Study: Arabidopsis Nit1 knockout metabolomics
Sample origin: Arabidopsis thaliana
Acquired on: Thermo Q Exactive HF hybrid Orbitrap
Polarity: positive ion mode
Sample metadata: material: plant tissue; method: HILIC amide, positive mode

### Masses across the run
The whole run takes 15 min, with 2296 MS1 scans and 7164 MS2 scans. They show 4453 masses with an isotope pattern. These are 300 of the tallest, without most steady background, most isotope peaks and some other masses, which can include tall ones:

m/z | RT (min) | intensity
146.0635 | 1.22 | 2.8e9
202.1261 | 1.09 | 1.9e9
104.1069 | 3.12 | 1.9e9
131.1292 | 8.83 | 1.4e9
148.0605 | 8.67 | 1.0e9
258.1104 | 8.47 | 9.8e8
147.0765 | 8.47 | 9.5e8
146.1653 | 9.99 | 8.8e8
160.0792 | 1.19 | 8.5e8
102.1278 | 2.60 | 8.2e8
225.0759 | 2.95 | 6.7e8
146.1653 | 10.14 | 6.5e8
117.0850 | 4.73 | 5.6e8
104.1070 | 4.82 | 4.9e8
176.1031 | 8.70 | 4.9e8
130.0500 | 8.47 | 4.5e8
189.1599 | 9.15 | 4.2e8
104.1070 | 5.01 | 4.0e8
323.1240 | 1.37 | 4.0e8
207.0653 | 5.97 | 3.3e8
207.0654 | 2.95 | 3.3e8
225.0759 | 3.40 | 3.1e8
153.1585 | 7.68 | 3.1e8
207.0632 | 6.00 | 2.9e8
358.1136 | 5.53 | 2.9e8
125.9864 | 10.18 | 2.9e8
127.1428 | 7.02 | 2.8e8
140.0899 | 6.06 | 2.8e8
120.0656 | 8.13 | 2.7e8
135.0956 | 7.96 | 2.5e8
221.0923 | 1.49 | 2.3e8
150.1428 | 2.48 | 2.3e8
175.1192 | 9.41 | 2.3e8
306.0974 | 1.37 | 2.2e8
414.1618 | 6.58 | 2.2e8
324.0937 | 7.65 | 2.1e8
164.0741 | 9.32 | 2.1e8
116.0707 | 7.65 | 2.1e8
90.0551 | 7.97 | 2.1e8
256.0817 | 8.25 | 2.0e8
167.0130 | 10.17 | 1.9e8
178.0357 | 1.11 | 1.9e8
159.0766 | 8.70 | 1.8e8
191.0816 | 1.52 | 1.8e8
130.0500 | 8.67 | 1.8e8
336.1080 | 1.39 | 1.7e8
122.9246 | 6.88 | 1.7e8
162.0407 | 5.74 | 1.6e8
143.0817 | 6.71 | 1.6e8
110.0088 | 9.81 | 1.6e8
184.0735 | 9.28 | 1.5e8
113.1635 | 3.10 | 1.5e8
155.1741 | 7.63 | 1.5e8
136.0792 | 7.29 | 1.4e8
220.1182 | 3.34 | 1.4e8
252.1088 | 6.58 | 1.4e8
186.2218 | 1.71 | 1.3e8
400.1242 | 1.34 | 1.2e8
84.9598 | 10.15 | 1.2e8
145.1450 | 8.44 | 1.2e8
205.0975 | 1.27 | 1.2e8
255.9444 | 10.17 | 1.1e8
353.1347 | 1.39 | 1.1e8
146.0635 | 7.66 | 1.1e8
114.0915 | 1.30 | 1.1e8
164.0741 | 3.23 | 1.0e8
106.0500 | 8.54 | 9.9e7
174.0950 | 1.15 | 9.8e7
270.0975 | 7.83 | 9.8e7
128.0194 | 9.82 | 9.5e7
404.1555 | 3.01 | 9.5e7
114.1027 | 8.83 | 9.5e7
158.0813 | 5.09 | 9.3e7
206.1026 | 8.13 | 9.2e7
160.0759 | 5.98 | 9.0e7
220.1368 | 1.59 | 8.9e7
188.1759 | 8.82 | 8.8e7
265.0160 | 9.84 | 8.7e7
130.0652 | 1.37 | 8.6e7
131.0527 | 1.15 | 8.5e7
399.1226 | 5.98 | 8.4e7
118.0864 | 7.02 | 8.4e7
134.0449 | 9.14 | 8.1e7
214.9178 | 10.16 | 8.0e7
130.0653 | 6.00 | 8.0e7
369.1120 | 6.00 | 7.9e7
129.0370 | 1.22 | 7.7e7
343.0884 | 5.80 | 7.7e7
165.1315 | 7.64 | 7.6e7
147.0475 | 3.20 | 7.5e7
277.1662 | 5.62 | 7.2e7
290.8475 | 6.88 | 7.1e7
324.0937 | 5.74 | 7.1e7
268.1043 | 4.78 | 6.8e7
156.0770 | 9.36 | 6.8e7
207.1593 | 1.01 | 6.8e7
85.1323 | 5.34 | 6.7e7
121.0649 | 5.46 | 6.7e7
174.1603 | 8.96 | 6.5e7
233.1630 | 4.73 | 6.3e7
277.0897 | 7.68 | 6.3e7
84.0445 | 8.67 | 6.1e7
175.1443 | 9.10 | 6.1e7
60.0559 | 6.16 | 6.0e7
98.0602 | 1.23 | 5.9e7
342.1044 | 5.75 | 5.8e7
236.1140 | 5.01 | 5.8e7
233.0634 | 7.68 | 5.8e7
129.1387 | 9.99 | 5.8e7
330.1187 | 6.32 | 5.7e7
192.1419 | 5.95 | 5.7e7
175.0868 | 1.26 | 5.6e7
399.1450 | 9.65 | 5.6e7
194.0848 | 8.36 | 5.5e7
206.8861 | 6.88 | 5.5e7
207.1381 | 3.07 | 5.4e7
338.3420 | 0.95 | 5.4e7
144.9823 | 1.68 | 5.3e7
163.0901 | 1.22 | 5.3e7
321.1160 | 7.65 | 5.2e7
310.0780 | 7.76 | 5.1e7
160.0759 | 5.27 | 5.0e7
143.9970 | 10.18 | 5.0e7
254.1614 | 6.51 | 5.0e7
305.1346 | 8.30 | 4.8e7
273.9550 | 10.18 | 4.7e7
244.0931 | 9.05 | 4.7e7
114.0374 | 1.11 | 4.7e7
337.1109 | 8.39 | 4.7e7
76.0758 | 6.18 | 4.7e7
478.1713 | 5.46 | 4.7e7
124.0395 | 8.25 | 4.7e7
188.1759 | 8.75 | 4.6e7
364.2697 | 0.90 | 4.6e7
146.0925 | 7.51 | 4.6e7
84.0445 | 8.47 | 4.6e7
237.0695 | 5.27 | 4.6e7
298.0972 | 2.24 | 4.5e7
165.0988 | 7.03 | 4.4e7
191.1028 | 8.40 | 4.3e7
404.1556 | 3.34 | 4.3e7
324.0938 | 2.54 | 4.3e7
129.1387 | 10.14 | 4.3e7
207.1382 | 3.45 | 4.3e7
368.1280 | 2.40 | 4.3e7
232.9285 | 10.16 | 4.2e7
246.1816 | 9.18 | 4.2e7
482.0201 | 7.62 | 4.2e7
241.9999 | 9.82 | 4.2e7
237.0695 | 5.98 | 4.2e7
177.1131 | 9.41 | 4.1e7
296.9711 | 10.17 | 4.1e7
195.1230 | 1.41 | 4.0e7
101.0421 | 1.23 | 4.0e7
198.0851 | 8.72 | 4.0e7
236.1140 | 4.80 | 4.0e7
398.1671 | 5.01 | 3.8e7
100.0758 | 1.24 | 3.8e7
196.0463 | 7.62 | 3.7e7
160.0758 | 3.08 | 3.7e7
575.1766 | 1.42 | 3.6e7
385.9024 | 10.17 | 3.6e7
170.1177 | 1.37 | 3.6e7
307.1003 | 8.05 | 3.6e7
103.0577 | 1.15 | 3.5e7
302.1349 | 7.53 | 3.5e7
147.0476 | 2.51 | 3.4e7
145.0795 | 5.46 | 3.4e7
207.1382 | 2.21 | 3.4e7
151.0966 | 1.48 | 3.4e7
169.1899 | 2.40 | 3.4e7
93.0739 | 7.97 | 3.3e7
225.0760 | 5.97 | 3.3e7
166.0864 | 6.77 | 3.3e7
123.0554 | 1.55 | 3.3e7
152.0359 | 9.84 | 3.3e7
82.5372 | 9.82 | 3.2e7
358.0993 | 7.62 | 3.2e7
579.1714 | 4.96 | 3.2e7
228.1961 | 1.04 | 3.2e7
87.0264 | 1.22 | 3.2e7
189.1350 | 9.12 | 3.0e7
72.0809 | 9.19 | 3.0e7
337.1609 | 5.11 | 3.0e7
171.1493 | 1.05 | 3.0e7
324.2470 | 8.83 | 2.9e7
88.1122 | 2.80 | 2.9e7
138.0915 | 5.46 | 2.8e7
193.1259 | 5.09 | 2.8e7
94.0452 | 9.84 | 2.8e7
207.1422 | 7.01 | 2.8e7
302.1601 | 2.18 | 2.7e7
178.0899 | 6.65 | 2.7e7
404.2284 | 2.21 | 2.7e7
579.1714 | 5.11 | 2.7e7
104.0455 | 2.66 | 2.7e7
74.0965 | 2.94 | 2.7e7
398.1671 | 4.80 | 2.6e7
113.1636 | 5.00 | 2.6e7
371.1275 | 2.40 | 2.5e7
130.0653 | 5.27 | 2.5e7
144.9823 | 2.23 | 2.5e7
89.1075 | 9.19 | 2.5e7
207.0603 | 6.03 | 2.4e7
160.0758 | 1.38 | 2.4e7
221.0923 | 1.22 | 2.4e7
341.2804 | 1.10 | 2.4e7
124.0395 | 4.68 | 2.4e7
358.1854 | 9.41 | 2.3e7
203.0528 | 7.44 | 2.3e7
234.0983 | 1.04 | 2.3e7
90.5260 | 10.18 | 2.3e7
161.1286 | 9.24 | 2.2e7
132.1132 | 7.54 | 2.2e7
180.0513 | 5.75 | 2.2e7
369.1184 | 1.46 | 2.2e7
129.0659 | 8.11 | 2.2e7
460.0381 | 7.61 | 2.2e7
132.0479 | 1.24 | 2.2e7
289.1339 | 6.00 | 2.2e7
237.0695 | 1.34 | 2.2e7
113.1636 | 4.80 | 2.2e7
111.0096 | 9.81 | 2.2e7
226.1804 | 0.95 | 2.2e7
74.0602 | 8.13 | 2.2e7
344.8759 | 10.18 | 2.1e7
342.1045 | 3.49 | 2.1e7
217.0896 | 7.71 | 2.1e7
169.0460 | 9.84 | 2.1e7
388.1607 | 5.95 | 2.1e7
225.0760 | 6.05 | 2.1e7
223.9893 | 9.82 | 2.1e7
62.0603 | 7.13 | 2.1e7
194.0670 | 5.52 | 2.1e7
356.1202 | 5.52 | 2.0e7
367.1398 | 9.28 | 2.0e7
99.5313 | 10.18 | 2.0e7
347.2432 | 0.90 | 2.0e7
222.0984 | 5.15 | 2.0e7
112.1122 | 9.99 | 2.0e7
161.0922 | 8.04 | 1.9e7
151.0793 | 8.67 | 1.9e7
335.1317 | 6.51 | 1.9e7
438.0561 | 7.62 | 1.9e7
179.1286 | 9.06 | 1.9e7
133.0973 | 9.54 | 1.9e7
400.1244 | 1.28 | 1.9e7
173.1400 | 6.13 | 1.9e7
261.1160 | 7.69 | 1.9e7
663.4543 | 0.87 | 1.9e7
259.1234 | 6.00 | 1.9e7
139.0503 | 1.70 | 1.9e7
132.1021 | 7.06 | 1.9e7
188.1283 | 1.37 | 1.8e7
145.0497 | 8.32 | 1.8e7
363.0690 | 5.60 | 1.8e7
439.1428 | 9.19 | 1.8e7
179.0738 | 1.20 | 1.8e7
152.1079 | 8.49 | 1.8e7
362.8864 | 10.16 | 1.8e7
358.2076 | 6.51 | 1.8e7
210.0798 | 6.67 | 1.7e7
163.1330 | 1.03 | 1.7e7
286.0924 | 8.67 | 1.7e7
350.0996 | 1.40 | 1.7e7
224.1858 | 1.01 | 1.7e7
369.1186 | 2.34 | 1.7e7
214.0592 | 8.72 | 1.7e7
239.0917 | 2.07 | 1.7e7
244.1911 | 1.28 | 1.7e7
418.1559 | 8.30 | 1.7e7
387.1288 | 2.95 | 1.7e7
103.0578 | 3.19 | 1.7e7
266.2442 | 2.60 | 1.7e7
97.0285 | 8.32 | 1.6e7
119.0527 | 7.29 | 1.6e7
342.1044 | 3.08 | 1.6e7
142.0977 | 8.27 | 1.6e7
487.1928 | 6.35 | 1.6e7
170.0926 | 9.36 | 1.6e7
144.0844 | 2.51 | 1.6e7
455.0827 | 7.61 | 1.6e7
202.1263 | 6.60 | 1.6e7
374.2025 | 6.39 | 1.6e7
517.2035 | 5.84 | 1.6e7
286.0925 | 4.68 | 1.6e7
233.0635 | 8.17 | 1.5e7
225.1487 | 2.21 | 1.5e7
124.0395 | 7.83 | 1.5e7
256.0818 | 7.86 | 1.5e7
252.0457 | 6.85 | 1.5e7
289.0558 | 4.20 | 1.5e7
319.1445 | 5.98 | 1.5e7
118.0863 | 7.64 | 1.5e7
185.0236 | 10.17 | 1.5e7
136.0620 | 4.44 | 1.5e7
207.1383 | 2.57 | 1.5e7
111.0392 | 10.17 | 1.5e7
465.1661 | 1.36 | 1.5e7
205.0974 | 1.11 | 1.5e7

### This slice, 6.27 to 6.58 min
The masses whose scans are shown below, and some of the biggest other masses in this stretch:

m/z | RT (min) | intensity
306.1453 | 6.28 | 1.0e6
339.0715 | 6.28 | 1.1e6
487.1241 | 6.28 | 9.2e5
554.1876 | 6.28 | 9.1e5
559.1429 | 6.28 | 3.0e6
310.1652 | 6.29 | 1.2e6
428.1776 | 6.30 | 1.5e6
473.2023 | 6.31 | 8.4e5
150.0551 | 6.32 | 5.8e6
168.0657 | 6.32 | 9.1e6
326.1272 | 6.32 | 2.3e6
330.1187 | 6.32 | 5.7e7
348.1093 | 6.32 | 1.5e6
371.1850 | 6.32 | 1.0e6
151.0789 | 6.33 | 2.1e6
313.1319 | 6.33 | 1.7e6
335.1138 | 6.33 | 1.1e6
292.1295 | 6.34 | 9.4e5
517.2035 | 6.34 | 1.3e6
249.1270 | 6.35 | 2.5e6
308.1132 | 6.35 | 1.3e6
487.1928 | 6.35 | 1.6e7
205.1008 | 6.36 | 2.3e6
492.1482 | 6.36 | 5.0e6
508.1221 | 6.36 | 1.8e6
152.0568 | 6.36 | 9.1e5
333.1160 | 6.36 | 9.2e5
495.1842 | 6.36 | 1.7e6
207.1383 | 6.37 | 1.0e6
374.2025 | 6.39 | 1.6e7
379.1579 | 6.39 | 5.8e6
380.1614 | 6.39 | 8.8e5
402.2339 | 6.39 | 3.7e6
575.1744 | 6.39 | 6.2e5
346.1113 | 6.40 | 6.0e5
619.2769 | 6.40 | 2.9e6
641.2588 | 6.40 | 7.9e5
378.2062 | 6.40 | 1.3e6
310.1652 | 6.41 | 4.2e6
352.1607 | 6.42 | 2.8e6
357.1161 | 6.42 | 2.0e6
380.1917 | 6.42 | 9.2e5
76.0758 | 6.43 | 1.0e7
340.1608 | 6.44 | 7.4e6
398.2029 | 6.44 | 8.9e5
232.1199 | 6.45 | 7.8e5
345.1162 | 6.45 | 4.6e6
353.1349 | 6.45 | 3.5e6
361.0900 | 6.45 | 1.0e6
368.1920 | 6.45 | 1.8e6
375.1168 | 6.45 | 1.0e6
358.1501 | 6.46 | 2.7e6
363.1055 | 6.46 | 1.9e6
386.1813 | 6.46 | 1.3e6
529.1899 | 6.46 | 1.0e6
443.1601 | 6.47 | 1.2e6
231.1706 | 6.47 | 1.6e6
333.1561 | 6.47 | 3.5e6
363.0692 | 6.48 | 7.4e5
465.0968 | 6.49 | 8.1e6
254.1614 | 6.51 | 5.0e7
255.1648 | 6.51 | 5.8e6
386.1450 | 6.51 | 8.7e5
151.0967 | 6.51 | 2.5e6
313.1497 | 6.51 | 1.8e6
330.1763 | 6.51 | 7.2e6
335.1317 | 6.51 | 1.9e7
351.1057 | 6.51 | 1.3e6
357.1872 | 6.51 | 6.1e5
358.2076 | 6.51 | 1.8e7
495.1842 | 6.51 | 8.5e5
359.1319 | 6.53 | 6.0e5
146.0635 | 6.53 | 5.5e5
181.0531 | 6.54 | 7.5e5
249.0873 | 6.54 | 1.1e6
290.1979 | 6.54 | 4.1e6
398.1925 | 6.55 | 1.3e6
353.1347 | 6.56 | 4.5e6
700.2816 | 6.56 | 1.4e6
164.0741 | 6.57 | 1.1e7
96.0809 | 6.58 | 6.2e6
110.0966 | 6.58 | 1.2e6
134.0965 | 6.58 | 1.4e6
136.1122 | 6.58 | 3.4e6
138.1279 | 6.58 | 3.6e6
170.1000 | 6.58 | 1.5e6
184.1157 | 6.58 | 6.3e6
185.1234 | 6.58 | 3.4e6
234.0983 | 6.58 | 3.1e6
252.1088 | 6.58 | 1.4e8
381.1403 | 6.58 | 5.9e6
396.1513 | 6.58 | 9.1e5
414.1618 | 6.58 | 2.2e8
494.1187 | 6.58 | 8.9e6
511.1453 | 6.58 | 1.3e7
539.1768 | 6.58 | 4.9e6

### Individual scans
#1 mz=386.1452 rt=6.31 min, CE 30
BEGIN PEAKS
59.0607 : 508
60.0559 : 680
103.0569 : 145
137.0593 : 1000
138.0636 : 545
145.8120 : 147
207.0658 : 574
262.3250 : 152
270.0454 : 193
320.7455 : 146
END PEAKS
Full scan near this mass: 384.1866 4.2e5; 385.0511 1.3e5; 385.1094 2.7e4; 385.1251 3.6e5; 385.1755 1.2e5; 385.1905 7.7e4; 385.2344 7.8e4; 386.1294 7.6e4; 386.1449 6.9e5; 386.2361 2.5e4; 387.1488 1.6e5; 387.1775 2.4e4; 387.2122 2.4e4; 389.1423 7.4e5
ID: By mass alone: 59.0607 C2H7N2+. No confident formula. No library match.

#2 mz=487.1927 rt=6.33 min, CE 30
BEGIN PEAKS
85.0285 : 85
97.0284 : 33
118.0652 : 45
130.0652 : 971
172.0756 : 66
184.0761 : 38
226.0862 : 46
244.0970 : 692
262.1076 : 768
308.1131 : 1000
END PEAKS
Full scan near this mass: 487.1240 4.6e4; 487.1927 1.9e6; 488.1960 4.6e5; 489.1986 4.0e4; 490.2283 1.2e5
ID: Ion formula C21H31N2O11+; adduct and structure open.

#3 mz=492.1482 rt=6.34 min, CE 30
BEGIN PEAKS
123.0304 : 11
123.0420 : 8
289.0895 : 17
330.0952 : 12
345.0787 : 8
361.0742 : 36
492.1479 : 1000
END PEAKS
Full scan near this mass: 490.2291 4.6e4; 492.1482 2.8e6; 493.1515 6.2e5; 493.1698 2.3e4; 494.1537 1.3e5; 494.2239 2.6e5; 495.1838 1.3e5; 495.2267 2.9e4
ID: Elutes with scan 2, and the two masses fit one molecule, C21H27NO11, as [M+NH4]+ there and [M+Na]+ here. The ion is then C21H27NNaO11+.
Chance of each structure for C21H27NO11 [M+Na]+: O=C1OC(C(CO)OC2OC(CO)C(O)C(O)C2O)C(O)C1(O)Cc1c[nH]c2ccccc12 0.48 | not listed 0.52

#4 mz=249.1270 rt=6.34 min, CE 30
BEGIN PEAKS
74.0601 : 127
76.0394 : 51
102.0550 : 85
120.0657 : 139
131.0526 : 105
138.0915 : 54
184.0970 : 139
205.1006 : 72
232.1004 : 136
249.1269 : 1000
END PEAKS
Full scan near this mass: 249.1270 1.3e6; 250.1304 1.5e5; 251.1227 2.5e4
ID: C10H21N2O3S+; most likely C10H20N2O3S as [M+H]+. No structure assigned. Class: Carboxylic acids and derivatives.

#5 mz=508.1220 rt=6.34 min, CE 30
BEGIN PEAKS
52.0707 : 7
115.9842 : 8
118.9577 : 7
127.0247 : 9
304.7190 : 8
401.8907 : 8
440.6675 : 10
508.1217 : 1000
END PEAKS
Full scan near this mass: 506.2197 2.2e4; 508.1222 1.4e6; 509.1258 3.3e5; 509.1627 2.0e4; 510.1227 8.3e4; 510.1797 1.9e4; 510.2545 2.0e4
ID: Comes out with scan 3, and together they fit one molecule, C21H27NO11, as [M+Na]+ there and [M+K]+ here. The ion is then C21H27KNO11+.

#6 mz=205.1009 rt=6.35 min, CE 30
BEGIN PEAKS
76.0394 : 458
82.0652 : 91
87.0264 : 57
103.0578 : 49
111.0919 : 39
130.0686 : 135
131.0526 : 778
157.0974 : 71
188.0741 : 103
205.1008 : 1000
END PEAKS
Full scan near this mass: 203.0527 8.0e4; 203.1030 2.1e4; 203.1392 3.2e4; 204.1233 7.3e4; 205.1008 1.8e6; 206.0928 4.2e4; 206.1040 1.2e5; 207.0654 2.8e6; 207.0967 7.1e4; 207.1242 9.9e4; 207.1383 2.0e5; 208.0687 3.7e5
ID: Comes out with scan 4, whose fragments include this mass, so it may be a piece broken off in the ion source. Without that clue: Ion formula C8H17N2O2S+; adduct and structure open. Class: Carboxylic acids and derivatives.

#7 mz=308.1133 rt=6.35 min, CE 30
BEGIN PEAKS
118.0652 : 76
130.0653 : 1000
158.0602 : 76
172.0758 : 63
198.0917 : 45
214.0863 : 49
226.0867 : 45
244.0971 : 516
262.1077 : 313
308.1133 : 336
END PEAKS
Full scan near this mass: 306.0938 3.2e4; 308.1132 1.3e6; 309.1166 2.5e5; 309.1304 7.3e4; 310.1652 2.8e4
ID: Elutes with scan 2, whose fragments include this mass, so it may be a piece formed before the scan. Going by this scan only: Ion formula C15H18NO6+; adduct and structure open.

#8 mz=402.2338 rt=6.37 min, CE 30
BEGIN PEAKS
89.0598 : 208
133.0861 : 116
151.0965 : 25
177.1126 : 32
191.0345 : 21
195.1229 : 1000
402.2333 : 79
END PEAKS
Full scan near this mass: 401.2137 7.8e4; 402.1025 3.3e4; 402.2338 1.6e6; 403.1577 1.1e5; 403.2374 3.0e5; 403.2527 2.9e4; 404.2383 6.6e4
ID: By mass alone: 133.0861 C6H13O3+, 89.0598 C4H9O2+. Possible markers: 89.0598 (polyethylene glycol unit). Candidate ion formulas, none certain: C16H36NO10+, score 0.86. Top candidate: [M+NH4]+ of C16H32O10. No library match.

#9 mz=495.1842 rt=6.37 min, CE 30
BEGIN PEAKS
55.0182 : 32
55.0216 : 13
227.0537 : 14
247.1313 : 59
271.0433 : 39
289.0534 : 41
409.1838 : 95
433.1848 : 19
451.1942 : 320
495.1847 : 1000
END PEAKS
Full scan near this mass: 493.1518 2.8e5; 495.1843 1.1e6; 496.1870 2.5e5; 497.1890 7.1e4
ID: C22H32NaO11+; most likely C22H32O11 as [M+Na]+. No structure assigned.

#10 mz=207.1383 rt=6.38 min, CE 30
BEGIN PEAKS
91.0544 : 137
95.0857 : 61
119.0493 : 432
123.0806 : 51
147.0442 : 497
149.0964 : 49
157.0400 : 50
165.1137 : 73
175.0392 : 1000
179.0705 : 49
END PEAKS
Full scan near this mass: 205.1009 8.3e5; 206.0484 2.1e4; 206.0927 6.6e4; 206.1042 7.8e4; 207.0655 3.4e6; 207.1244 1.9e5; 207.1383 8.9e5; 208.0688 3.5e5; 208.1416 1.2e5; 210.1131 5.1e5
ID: Ion formula C13H19O2+; adduct and structure open. This scan alone may not settle the call. Much of the strong signal is not assigned to this ion. The spectrum may be mixed.

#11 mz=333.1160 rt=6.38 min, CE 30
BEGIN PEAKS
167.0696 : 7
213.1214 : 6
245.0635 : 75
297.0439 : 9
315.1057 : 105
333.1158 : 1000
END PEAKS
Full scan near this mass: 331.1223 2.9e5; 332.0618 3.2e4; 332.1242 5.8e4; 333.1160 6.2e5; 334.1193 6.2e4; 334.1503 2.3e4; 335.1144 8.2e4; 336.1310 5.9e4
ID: Ion formula C12H22NaO9+; adduct and structure open.

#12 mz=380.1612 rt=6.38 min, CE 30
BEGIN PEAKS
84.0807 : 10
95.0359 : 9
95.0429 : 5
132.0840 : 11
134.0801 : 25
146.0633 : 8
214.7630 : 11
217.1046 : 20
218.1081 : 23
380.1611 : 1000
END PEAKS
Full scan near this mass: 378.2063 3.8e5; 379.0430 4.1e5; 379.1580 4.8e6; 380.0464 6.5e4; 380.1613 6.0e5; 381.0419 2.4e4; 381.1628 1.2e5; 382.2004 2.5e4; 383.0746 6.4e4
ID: Losses from the precursor: C6H10O5 to 218.1081. By mass alone: 84.0807 C5H10N+. Possible markers: 84.0807 (lysine or pipecolate immonium). No confident formula. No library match.

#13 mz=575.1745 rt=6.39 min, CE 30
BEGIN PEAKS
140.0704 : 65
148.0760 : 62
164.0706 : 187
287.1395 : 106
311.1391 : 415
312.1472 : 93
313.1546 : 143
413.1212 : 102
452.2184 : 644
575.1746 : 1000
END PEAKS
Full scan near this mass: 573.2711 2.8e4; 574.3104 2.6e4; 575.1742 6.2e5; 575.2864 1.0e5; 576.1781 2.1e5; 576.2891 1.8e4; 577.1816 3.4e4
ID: Losses from the precursor: C6H10O5 to 413.1212. By mass alone: 140.0704 C7H10NO2+. No confident formula. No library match.

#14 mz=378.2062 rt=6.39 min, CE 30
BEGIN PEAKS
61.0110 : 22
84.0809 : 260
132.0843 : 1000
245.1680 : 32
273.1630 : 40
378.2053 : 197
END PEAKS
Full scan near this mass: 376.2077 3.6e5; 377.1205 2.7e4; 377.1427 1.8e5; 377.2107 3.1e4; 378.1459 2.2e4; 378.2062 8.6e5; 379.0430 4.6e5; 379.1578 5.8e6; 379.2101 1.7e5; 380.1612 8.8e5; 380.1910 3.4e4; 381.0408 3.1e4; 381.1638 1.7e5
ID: C16H32N3O5S+; most likely C16H31N3O5S as [M+H]+. No structure assigned.

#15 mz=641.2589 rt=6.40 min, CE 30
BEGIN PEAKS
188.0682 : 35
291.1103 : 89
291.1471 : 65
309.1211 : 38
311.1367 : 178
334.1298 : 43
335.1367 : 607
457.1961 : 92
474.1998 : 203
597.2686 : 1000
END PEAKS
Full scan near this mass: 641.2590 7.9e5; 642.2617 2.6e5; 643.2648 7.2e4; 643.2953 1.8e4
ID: C33H38N4NaO8+; most likely C33H38N4O8 as [M+Na]+. No structure assigned. Class: Tetrapyrroles and derivatives. This ion alone may not settle the call.

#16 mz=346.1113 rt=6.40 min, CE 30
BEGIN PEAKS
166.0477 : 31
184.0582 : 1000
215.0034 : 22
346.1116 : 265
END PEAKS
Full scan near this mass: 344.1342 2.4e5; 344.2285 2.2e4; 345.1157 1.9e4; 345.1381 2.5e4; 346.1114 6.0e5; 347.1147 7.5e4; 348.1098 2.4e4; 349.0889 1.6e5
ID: C12H21NNaO9+; most likely C12H21NO9 as [M+Na]+. No structure assigned.

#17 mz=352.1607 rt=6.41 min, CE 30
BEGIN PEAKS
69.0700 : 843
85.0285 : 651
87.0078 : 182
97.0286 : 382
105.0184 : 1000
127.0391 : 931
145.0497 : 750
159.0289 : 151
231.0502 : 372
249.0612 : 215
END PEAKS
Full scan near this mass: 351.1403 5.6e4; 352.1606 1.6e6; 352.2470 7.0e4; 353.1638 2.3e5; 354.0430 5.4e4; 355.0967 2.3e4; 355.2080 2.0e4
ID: C14H26NO9+; most likely C14H22O9 as [M+NH4]+. No structure assigned.
Chance of each structure for C14H22O9 [M+NH4]+: CC(C)=CCOC1OC(COC(=O)CC(=O)O)C(O)C(O)C1O (in silico) 0.10 | C=CC(C)(C)OC1OC(COC(=O)CC(=O)O)C(O)C(O)C1O (in silico) 0.04 | not listed 0.86

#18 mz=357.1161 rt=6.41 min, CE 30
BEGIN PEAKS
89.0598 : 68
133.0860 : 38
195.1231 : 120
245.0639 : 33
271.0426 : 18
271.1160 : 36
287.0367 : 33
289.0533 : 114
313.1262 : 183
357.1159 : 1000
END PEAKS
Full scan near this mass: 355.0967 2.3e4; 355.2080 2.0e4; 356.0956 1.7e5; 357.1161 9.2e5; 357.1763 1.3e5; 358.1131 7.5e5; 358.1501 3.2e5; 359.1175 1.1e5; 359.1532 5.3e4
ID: Comes out with scan 17, and the two masses fit one molecule, C14H22O9, as [M+NH4]+ there and [M+Na]+ here. So this ion is probably C14H22NaO9+.
Chance of each structure for C14H22O9 [M+Na]+: C=CC(C)(C)OC1OC(COC(=O)CC(=O)O)C(O)C(O)C1O (in silico) 0.07 | CC(C)=CCOC1OC(COC(=O)CC(=O)O)C(O)C(O)C1O (in silico) 0.05 | not listed 0.88

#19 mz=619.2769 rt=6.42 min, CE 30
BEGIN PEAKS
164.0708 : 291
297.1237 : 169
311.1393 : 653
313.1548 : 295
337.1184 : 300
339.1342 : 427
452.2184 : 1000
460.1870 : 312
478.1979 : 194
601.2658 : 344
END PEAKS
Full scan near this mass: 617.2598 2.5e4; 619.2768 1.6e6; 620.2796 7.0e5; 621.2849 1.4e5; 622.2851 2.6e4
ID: Elutes with scan 15, and together they fit one molecule, C33H38N4O8, as [M+Na]+ there and [M+H]+ here. That would make the ion C33H39N4O8+.
Chance of each structure for C33H38N4O8 [M+H]+: C=CC1=C(C)C(Cc2[nH]c(C3c4[nH]c(CC5NC(=O)C(C)=C5CCO)c(C)c4C(=O)C3C(=O)O)c(CCC(=O)O)c2C)NC1=O (in silico) 0.17 | not listed 0.83

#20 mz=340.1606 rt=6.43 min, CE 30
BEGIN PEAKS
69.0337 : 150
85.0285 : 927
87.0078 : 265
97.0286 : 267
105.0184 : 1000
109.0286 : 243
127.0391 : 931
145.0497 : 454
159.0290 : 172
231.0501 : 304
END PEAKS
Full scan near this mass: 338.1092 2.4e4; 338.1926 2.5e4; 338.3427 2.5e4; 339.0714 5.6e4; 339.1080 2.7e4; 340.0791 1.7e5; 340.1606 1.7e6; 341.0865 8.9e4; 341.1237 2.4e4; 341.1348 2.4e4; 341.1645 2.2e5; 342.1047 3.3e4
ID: C13H26NO9+; most likely C13H22O9 as [M+NH4]+. No structure assigned.
Chance of each structure for C13H22O9 [M+NH4]+: CCCCOC1OC(COC(=O)CC(=O)O)C(O)C(O)C1O (in silico) 0.11 | CC(C)COC1OC(COC(=O)CC(=O)O)C(O)C(O)C1O (in silico) 0.03 | not listed 0.86

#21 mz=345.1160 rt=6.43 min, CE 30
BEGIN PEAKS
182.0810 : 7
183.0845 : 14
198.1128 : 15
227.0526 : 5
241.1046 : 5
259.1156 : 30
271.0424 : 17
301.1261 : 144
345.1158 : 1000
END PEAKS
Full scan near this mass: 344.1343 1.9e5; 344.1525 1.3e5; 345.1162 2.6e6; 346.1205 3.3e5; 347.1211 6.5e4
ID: Appears at about the same time as scan 20, and together they fit one molecule, C13H22O9, as [M+NH4]+ there and [M+Na]+ here. So this ion is probably C13H22NaO9+.
Chance of each structure for C13H22O9 [M+Na]+: CCCCOC1OC(COC(=O)CC(=O)O)C(O)C(O)C1O (in silico) 0.16 | CC(C)COC1OC(COC(=O)CC(=O)O)C(O)C(O)C1O (in silico) 0.04 | CCC(C)OC1OC(COC(=O)CC(=O)O)C(O)C(O)C1O (in silico) 0.03 | not listed 0.77

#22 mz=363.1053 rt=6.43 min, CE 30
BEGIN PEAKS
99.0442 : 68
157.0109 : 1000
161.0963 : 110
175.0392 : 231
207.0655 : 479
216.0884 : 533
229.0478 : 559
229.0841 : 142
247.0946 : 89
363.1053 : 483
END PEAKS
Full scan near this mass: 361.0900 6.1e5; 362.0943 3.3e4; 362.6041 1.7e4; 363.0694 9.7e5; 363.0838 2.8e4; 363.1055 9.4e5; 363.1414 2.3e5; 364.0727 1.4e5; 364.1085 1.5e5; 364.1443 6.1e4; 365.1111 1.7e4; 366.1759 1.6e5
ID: C16H20NaO8+; most likely C16H20O8 as [M+Na]+. No structure assigned. The spectrum may be mixed.
Chance of each structure for C16H20O8 [M+Na]+: COc1cc(C=CC(=O)OCC2OCC(O)C2O)cc(OC)c1O (in silico) 0.11 | COc1cc(C=CC(=O)OCC(O)COC(C)=O)cc(OC)c1O (in silico) 0.03 | not listed 0.86

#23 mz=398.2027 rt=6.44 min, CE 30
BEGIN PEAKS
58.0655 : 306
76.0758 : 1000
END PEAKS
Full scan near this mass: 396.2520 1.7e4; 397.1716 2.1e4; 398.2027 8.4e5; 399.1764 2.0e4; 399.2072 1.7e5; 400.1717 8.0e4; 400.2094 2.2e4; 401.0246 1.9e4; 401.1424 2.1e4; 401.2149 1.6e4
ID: Ion formula probably C16H32NO10+.

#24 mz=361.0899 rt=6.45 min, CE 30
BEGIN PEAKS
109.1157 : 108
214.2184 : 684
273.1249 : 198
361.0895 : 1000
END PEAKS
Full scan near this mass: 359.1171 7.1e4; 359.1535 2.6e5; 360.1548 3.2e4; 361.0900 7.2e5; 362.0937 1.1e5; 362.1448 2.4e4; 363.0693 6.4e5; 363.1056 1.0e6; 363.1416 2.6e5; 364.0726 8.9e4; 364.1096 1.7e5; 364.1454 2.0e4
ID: Elutes with scan 20, and the two masses fit one molecule, C13H22O9, as [M+NH4]+ there and [M+K]+ here. That would make the ion C13H22KO9+.

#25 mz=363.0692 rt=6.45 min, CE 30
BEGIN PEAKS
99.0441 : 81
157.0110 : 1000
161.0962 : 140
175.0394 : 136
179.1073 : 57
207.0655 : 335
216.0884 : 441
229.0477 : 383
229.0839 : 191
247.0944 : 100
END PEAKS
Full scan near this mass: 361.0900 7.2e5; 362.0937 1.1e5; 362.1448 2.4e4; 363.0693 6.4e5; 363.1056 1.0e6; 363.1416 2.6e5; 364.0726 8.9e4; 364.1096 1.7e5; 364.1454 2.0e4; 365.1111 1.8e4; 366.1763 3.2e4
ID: [M+Na]+ of C15H16O9, probably Sinapoyl malate, COc1cc(C=CC(=O)OC(CC(=O)O)C(=O)O)cc(OC)c1O. Class: Cinnamic acids and derivatives. The spectrum may be mixed.
Chance of each structure for C15H16O9 [M+Na]+: Sinapoyl malate, COc1cc(C=CC(=O)OC(CC(=O)O)C(=O)O)cc(OC)c1O 0.77 | not listed 0.23

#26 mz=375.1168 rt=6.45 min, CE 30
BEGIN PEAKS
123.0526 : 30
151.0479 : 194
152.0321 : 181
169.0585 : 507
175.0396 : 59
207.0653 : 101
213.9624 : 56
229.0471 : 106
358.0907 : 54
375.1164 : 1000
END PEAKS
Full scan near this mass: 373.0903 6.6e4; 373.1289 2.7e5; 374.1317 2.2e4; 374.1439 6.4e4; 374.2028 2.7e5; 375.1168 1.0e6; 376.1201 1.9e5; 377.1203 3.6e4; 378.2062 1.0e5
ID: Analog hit: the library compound | COc1cc(C=CCNC(CCC(N)=O)C(=O)O)ccc1O | [M+Na]+ | delta +43.9898 | +CO2. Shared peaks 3, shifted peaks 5. So [M+Na]+ of C16H20N2O7. Likely change: a carboxyl group added. The scaffold is a hypothesis.

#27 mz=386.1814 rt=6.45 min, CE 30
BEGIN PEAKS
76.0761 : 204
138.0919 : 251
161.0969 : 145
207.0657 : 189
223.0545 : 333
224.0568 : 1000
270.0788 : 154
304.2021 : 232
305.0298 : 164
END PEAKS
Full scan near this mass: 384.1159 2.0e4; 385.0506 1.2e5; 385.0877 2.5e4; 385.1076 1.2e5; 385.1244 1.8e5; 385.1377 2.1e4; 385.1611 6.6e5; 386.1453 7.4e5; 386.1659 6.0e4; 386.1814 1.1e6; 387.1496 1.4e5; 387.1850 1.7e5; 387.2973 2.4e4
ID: Ion formula C18H28NO8+; adduct and structure open. This scan alone may not settle the call.

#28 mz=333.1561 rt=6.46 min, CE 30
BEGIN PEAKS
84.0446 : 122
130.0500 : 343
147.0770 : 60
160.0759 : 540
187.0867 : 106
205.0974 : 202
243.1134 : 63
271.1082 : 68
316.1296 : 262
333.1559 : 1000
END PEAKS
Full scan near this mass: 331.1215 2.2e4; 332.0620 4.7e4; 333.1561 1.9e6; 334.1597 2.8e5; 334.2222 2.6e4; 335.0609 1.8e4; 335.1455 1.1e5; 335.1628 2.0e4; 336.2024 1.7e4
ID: C16H21N4O4+; most likely C16H20N4O4 as [M+H]+. No structure assigned. Class: Carboxylic acids and derivatives.

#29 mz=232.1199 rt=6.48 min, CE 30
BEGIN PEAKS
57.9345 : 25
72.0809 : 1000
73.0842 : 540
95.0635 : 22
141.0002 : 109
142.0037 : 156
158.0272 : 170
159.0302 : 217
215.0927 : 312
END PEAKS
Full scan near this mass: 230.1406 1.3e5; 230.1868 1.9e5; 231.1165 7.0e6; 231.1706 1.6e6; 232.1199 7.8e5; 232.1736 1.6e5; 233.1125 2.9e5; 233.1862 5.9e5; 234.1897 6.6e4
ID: Losses from the precursor: NH3 to 215.0927. By mass alone: 72.0809 C4H10N+. No confident formula. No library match.

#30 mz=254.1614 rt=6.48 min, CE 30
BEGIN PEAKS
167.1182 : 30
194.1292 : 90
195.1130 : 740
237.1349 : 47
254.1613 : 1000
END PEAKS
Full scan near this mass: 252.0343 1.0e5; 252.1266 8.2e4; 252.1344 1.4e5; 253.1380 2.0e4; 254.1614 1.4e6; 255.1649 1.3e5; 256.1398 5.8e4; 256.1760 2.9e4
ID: Tentatively Verpacamide A, NC(N)=NCCCC1NC(=O)C2CCCN2C1=O or a related isomer (C11H19N5O2, [M+H]+). Class: Carboxylic acids and derivatives.

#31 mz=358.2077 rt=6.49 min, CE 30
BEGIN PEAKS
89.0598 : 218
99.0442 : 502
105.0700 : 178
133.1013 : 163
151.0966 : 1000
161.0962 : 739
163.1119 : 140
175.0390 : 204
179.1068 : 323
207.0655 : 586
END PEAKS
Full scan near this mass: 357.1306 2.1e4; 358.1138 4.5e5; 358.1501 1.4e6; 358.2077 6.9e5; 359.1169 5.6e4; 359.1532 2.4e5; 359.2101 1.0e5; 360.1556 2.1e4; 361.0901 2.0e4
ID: By mass alone: 151.0966 C6H15O4+, 133.1013 C10H13+, 105.0700 C8H9+, 99.0442 C5H7O2+, 89.0598 C4H9O2+. Possible markers: 89.0598 (polyethylene glycol unit). No confident formula. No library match. The spectrum may be mixed.

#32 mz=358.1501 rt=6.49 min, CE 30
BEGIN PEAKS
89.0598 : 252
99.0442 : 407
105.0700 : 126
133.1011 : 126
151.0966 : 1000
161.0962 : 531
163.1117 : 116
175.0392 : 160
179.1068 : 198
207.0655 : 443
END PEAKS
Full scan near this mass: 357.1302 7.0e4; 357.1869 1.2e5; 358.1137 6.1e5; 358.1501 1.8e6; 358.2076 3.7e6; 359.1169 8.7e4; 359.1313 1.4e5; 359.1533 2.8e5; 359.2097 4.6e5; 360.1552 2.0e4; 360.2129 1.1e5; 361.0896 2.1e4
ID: Comes out with scan 22, and the two masses fit one molecule, C16H20O8, as [M+Na]+ there and [M+NH4]+ here. The ion is then C16H24NO8+.

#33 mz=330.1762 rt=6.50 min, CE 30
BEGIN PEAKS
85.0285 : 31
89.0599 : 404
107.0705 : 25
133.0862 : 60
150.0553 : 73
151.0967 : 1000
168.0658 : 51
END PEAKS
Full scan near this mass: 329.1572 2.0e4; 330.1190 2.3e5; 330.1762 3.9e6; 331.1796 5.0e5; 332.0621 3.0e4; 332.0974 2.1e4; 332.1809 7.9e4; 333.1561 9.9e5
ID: Ion formula C12H28NO9+; adduct and structure open. Class: Organooxygen compounds.

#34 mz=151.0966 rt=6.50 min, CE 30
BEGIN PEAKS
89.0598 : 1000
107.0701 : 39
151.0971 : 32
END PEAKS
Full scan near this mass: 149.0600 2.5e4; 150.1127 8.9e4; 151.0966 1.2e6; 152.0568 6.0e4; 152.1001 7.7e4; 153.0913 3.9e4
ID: Appears at about the same time as scan 33, which has this ion among its fragments, so it may be a piece broken off in the ion source. From this scan alone: Tentatively Triethylene glycol, OCCOCCOCCO or a related isomer (C6H14O4, [M+H]+). Class: Organooxygen compounds.
Chance of each structure for C6H14O4 [M+H]+: Triethylene glycol, OCCOCCOCCO 0.48 | not listed 0.52

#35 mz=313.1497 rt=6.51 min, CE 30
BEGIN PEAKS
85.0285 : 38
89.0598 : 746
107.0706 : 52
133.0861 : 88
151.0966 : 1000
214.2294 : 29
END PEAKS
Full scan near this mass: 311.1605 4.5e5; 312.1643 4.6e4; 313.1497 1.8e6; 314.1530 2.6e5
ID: Elutes with scan 33, and together they fit one molecule, C12H24O9, as [M+NH4]+ there and [M+H]+ here. That would make the ion C12H25O9+.
Chance of each structure for C12H24O9 [M+H]+: OCCOCCOCCOC1OC(CO)C(O)C(O)C1O (in silico) 0.20 | not listed 0.80

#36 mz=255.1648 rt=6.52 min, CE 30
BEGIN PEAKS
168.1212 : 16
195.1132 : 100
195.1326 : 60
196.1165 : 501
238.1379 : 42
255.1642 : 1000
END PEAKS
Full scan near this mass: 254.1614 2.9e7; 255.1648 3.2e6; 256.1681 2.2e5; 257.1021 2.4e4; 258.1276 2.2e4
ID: Ion formula C11H20N5O2+; adduct and structure open. What was isolated is the M+1 isotope of that ion.

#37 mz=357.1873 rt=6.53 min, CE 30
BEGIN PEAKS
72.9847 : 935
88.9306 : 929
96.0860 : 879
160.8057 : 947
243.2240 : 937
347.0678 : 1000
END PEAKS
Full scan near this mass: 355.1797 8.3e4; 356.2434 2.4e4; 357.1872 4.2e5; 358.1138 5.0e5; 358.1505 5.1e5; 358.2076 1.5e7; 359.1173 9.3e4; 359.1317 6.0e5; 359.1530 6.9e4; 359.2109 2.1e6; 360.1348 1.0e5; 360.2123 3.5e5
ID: Ion formula C13H29N2O9+; adduct and structure open. This ion alone may not settle the call. Much of the strong signal is not assigned to this ion.

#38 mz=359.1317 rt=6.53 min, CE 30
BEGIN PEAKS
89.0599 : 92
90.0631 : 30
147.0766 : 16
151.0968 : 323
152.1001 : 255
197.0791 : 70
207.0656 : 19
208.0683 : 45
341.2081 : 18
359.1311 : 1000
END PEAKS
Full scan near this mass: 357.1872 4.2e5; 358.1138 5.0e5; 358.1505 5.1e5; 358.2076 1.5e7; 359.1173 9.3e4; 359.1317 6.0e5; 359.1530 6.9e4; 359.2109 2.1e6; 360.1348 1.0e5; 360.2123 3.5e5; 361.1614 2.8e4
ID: By mass alone: 151.0968 C6H15O4+, 147.0766 C5H11N2O3+, 89.0599 C4H9O2+. Possible markers: 89.0599 (polyethylene glycol unit). No confident formula. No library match. The spectrum may be mixed.

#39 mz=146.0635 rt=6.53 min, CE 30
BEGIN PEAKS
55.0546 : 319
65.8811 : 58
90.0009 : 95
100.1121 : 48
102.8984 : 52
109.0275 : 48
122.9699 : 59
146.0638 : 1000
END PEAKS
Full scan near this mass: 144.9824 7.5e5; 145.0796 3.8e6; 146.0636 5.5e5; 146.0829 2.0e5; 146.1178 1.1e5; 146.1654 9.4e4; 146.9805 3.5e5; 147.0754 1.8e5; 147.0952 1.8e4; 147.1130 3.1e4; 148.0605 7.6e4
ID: Losses from the precursor: C4H8 to 90.0009. Ion formula probably C6H12NOS+.

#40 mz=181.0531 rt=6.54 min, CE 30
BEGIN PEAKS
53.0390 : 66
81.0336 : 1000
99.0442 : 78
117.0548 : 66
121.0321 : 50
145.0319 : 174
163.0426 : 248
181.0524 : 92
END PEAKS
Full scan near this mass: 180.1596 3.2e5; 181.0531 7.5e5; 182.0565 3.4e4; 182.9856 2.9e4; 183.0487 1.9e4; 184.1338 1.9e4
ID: C6H13O4S+; most likely C6H12O4S as [M+H]+. No structure assigned.
Chance of each structure for C6H12O4S [M+H]+: C[S+]([O-])CCC(O)CC(=O)O (in silico) 0.22 | 4-hydroxy-5-methylsulfinylpentanoic acid, CS(=O)CC(O)CCC(=O)O 0.03 | not listed 0.75

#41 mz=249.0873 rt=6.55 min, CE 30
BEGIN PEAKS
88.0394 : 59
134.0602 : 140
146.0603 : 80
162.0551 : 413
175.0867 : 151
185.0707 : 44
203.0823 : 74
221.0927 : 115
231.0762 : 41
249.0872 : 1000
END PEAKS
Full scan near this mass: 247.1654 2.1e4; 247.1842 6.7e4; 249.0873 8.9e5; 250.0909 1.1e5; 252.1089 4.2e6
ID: C12H13N2O4+; most likely C12H12N2O4 as [M+H]+. No structure assigned.
Chance of each structure for C12H12N2O4 [M+H]+: 2-formamido-3-(5-hydroxy-1H-indol-3-yl)propanoic acid, O=CNC(Cc1c[nH]c2ccc(O)cc12)C(=O)O 0.43 | not listed 0.57

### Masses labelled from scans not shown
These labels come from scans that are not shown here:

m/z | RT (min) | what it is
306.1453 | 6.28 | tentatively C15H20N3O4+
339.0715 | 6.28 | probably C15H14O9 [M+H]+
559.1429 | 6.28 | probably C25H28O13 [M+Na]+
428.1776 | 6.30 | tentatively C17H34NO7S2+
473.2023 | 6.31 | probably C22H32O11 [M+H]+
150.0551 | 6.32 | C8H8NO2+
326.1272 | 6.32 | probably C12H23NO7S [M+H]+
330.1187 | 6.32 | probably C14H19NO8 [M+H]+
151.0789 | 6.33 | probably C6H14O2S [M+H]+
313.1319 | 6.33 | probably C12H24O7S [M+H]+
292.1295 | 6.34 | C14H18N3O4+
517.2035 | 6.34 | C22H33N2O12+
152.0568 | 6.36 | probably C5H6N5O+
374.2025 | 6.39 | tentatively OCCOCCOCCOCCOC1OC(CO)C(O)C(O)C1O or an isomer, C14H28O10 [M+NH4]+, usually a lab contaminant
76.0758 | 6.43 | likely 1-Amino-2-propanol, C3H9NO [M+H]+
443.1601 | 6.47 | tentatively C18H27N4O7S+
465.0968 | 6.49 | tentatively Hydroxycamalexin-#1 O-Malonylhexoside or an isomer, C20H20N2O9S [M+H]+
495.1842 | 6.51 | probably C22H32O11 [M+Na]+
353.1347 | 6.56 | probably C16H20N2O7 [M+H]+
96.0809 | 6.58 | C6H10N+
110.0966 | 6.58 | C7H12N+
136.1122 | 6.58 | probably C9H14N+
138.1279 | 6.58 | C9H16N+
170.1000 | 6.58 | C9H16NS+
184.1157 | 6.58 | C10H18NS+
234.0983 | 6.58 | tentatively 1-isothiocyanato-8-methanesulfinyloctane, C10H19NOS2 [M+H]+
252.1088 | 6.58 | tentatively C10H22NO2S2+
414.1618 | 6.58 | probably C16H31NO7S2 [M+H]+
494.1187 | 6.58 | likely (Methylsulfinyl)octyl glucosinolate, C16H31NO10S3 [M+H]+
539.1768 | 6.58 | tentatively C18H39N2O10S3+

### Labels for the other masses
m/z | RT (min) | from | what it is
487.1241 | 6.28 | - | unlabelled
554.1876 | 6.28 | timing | probably [M+NH4]+ of the molecule that gives 559.1429 (C25H28O13)
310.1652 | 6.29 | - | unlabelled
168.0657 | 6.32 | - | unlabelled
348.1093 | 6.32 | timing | probably [M+Na]+ of the molecule that gives 326.1272 (C12H23NO7S)
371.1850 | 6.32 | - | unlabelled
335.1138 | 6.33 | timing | probably [M+Na]+ of the molecule that gives 313.1319 (C12H24O7S)
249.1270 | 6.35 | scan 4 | probably C10H20N2O3S [M+H]+
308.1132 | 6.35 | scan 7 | C15H18NO6+
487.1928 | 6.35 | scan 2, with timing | probably [M+NH4]+ of the molecule that gives 492.1482 (C21H27NO11)
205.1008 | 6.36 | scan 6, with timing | C8H17N2O2S+, probably an in-source fragment of the molecule that gives 249.1270 (C10H20N2O3S)
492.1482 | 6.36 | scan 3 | probably C21H27NO11 [M+Na]+
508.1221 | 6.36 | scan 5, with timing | probably [M+K]+ of the molecule that gives 492.1482 (C21H27NO11)
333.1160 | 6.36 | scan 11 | C12H22NaO9+
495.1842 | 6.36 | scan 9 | probably C22H32O11 [M+Na]+
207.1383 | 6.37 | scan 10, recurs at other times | probably C13H19O2+ (the spectrum may be mixed) (perhaps background, or a peak's tail)
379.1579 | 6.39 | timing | probably [M+Na]+ of the molecule that gives 374.2025 (tentatively OCCOCCOCCOCCOC1OC(CO)C(O)C(O)C1O or an isomer), usually a lab contaminant
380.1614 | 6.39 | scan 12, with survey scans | probably an isotope peak of 379.1579
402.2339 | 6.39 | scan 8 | unlabelled
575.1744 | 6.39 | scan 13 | unlabelled
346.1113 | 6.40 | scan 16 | probably C12H21NO9 [M+Na]+
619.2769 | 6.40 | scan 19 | probably C33H38N4O8 [M+H]+
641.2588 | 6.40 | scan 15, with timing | probably [M+Na]+ of the molecule that gives 619.2769 (C33H38N4O8)
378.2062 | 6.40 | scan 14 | probably C16H31N3O5S [M+H]+
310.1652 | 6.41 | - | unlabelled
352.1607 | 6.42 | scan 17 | probably C14H22O9 [M+NH4]+
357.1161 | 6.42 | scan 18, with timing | probably [M+Na]+ of the molecule that gives 352.1607 (C14H22O9)
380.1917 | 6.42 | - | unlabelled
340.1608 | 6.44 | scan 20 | probably C13H22O9 [M+NH4]+
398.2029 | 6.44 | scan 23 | tentatively C16H32NO10+
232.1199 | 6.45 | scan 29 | unlabelled
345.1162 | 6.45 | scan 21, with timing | probably [M+Na]+ of the molecule that gives 340.1608 (C13H22O9)
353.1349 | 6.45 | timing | probably [M+H]+ of the molecule that gives 375.1168 (C16H20N2O7)
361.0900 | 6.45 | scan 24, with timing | probably [M+K]+ of the molecule that gives 340.1608 (C13H22O9)
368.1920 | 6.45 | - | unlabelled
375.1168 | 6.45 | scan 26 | probably C16H20N2O7 [M+Na]+
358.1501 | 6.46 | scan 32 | probably C16H20O8 [M+NH4]+
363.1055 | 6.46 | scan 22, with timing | probably [M+Na]+ of the molecule that gives 358.1501 (C16H20O8)
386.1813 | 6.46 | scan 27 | probably C18H28NO8+
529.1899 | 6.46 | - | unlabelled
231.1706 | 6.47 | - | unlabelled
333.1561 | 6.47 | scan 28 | probably C16H20N4O4 [M+H]+
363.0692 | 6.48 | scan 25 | likely Sinapoyl malate, C15H16O9 [M+Na]+ (the spectrum may be mixed)
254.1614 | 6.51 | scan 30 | tentatively Verpacamide A or an isomer, C11H19N5O2 [M+H]+
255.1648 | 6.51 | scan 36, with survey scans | probably an isotope peak of 254.1614
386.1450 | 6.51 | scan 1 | unlabelled
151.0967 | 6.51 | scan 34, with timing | tentatively Triethylene glycol or an isomer, C6H14O4 [M+H]+, usually a lab contaminant, though it may just be an in-source fragment of the molecule that gives 313.1497 (C12H24O9)
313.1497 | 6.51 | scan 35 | probably C12H24O9 [M+H]+
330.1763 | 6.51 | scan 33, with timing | probably [M+NH4]+ of the molecule that gives 313.1497 (C12H24O9)
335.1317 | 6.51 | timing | probably [M+Na]+ of the molecule that gives 313.1497 (C12H24O9)
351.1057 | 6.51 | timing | probably [M+K]+ of the molecule that gives 313.1497 (C12H24O9)
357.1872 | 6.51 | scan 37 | probably C13H29N2O9+ (the spectrum may be mixed)
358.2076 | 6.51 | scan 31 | unlabelled
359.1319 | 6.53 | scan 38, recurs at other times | unlabelled (perhaps background, or a peak's tail)
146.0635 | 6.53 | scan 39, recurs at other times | tentatively C6H12NOS+ (perhaps background, or a peak's tail)
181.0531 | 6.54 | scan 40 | probably C6H12O4S [M+H]+
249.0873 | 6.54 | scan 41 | probably C12H12N2O4 [M+H]+
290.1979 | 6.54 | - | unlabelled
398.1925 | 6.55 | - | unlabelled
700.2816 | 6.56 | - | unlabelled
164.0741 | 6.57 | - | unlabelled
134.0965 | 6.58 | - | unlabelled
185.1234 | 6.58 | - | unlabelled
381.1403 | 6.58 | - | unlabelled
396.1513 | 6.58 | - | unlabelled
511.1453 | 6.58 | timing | probably [M+NH4]+ of the molecule that gives 494.1187 (likely (Methylsulfinyl)octyl glucosinolate)

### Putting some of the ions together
- At 6.28 min, 2 masses probably come from one molecule, C25H28O13: 559.1429 [M+Na]+ and 554.1876 [M+NH4]+.
- At 6.32 min, 2 masses probably come from one molecule, C12H23NO7S: 326.1272 [M+H]+ and 348.1093 [M+Na]+.
- At 6.33 min, 2 masses probably come from one molecule, C12H24O7S: 313.1319 [M+H]+ and 335.1138 [M+Na]+.
- At 6.35 min, 2 masses probably come from one molecule, C10H20N2O3S: 249.1270 [M+H]+ and 205.1008 fragment.
- At 6.36 min, 3 masses probably come from one molecule, C21H27NO11: 492.1482 [M+Na]+, 487.1928 [M+NH4]+ and 508.1221 [M+K]+.
- At 6.39 min, 2 masses probably come from one molecule, tentatively OCCOCCOCCOCCOC1OC(CO)C(O)C(O)C1O or an isomer (C14H28O10), usually a lab contaminant: 374.2025 [M+NH4]+ and 379.1579 [M+Na]+.
- At 6.40 min, 2 masses probably come from one molecule, C33H38N4O8: 619.2769 [M+H]+ and 641.2588 [M+Na]+.
- At 6.42 min, 2 masses probably come from one molecule, C14H22O9: 352.1607 [M+NH4]+ and 357.1161 [M+Na]+.
- At 6.44 min, 3 masses probably come from one molecule, C13H22O9: 340.1608 [M+NH4]+, 345.1162 [M+Na]+ and 361.0900 [M+K]+.
- At 6.45 min, 2 masses probably come from one molecule, C16H20N2O7: 375.1168 [M+Na]+ and 353.1349 [M+H]+.
- At 6.46 min, 2 masses probably come from one molecule, C16H20O8: 358.1501 [M+NH4]+ and 363.1055 [M+Na]+.
- At 6.51 min, 4 masses probably come from one molecule, C12H24O9: 313.1497 [M+H]+, 335.1317 [M+Na]+, 330.1763 [M+NH4]+ and 351.1057 [M+K]+.
- At 6.58 min, 2 masses probably come from one molecule, likely (Methylsulfinyl)octyl glucosinolate (C16H31NO10S3): 494.1187 [M+H]+ and 511.1453 [M+NH4]+.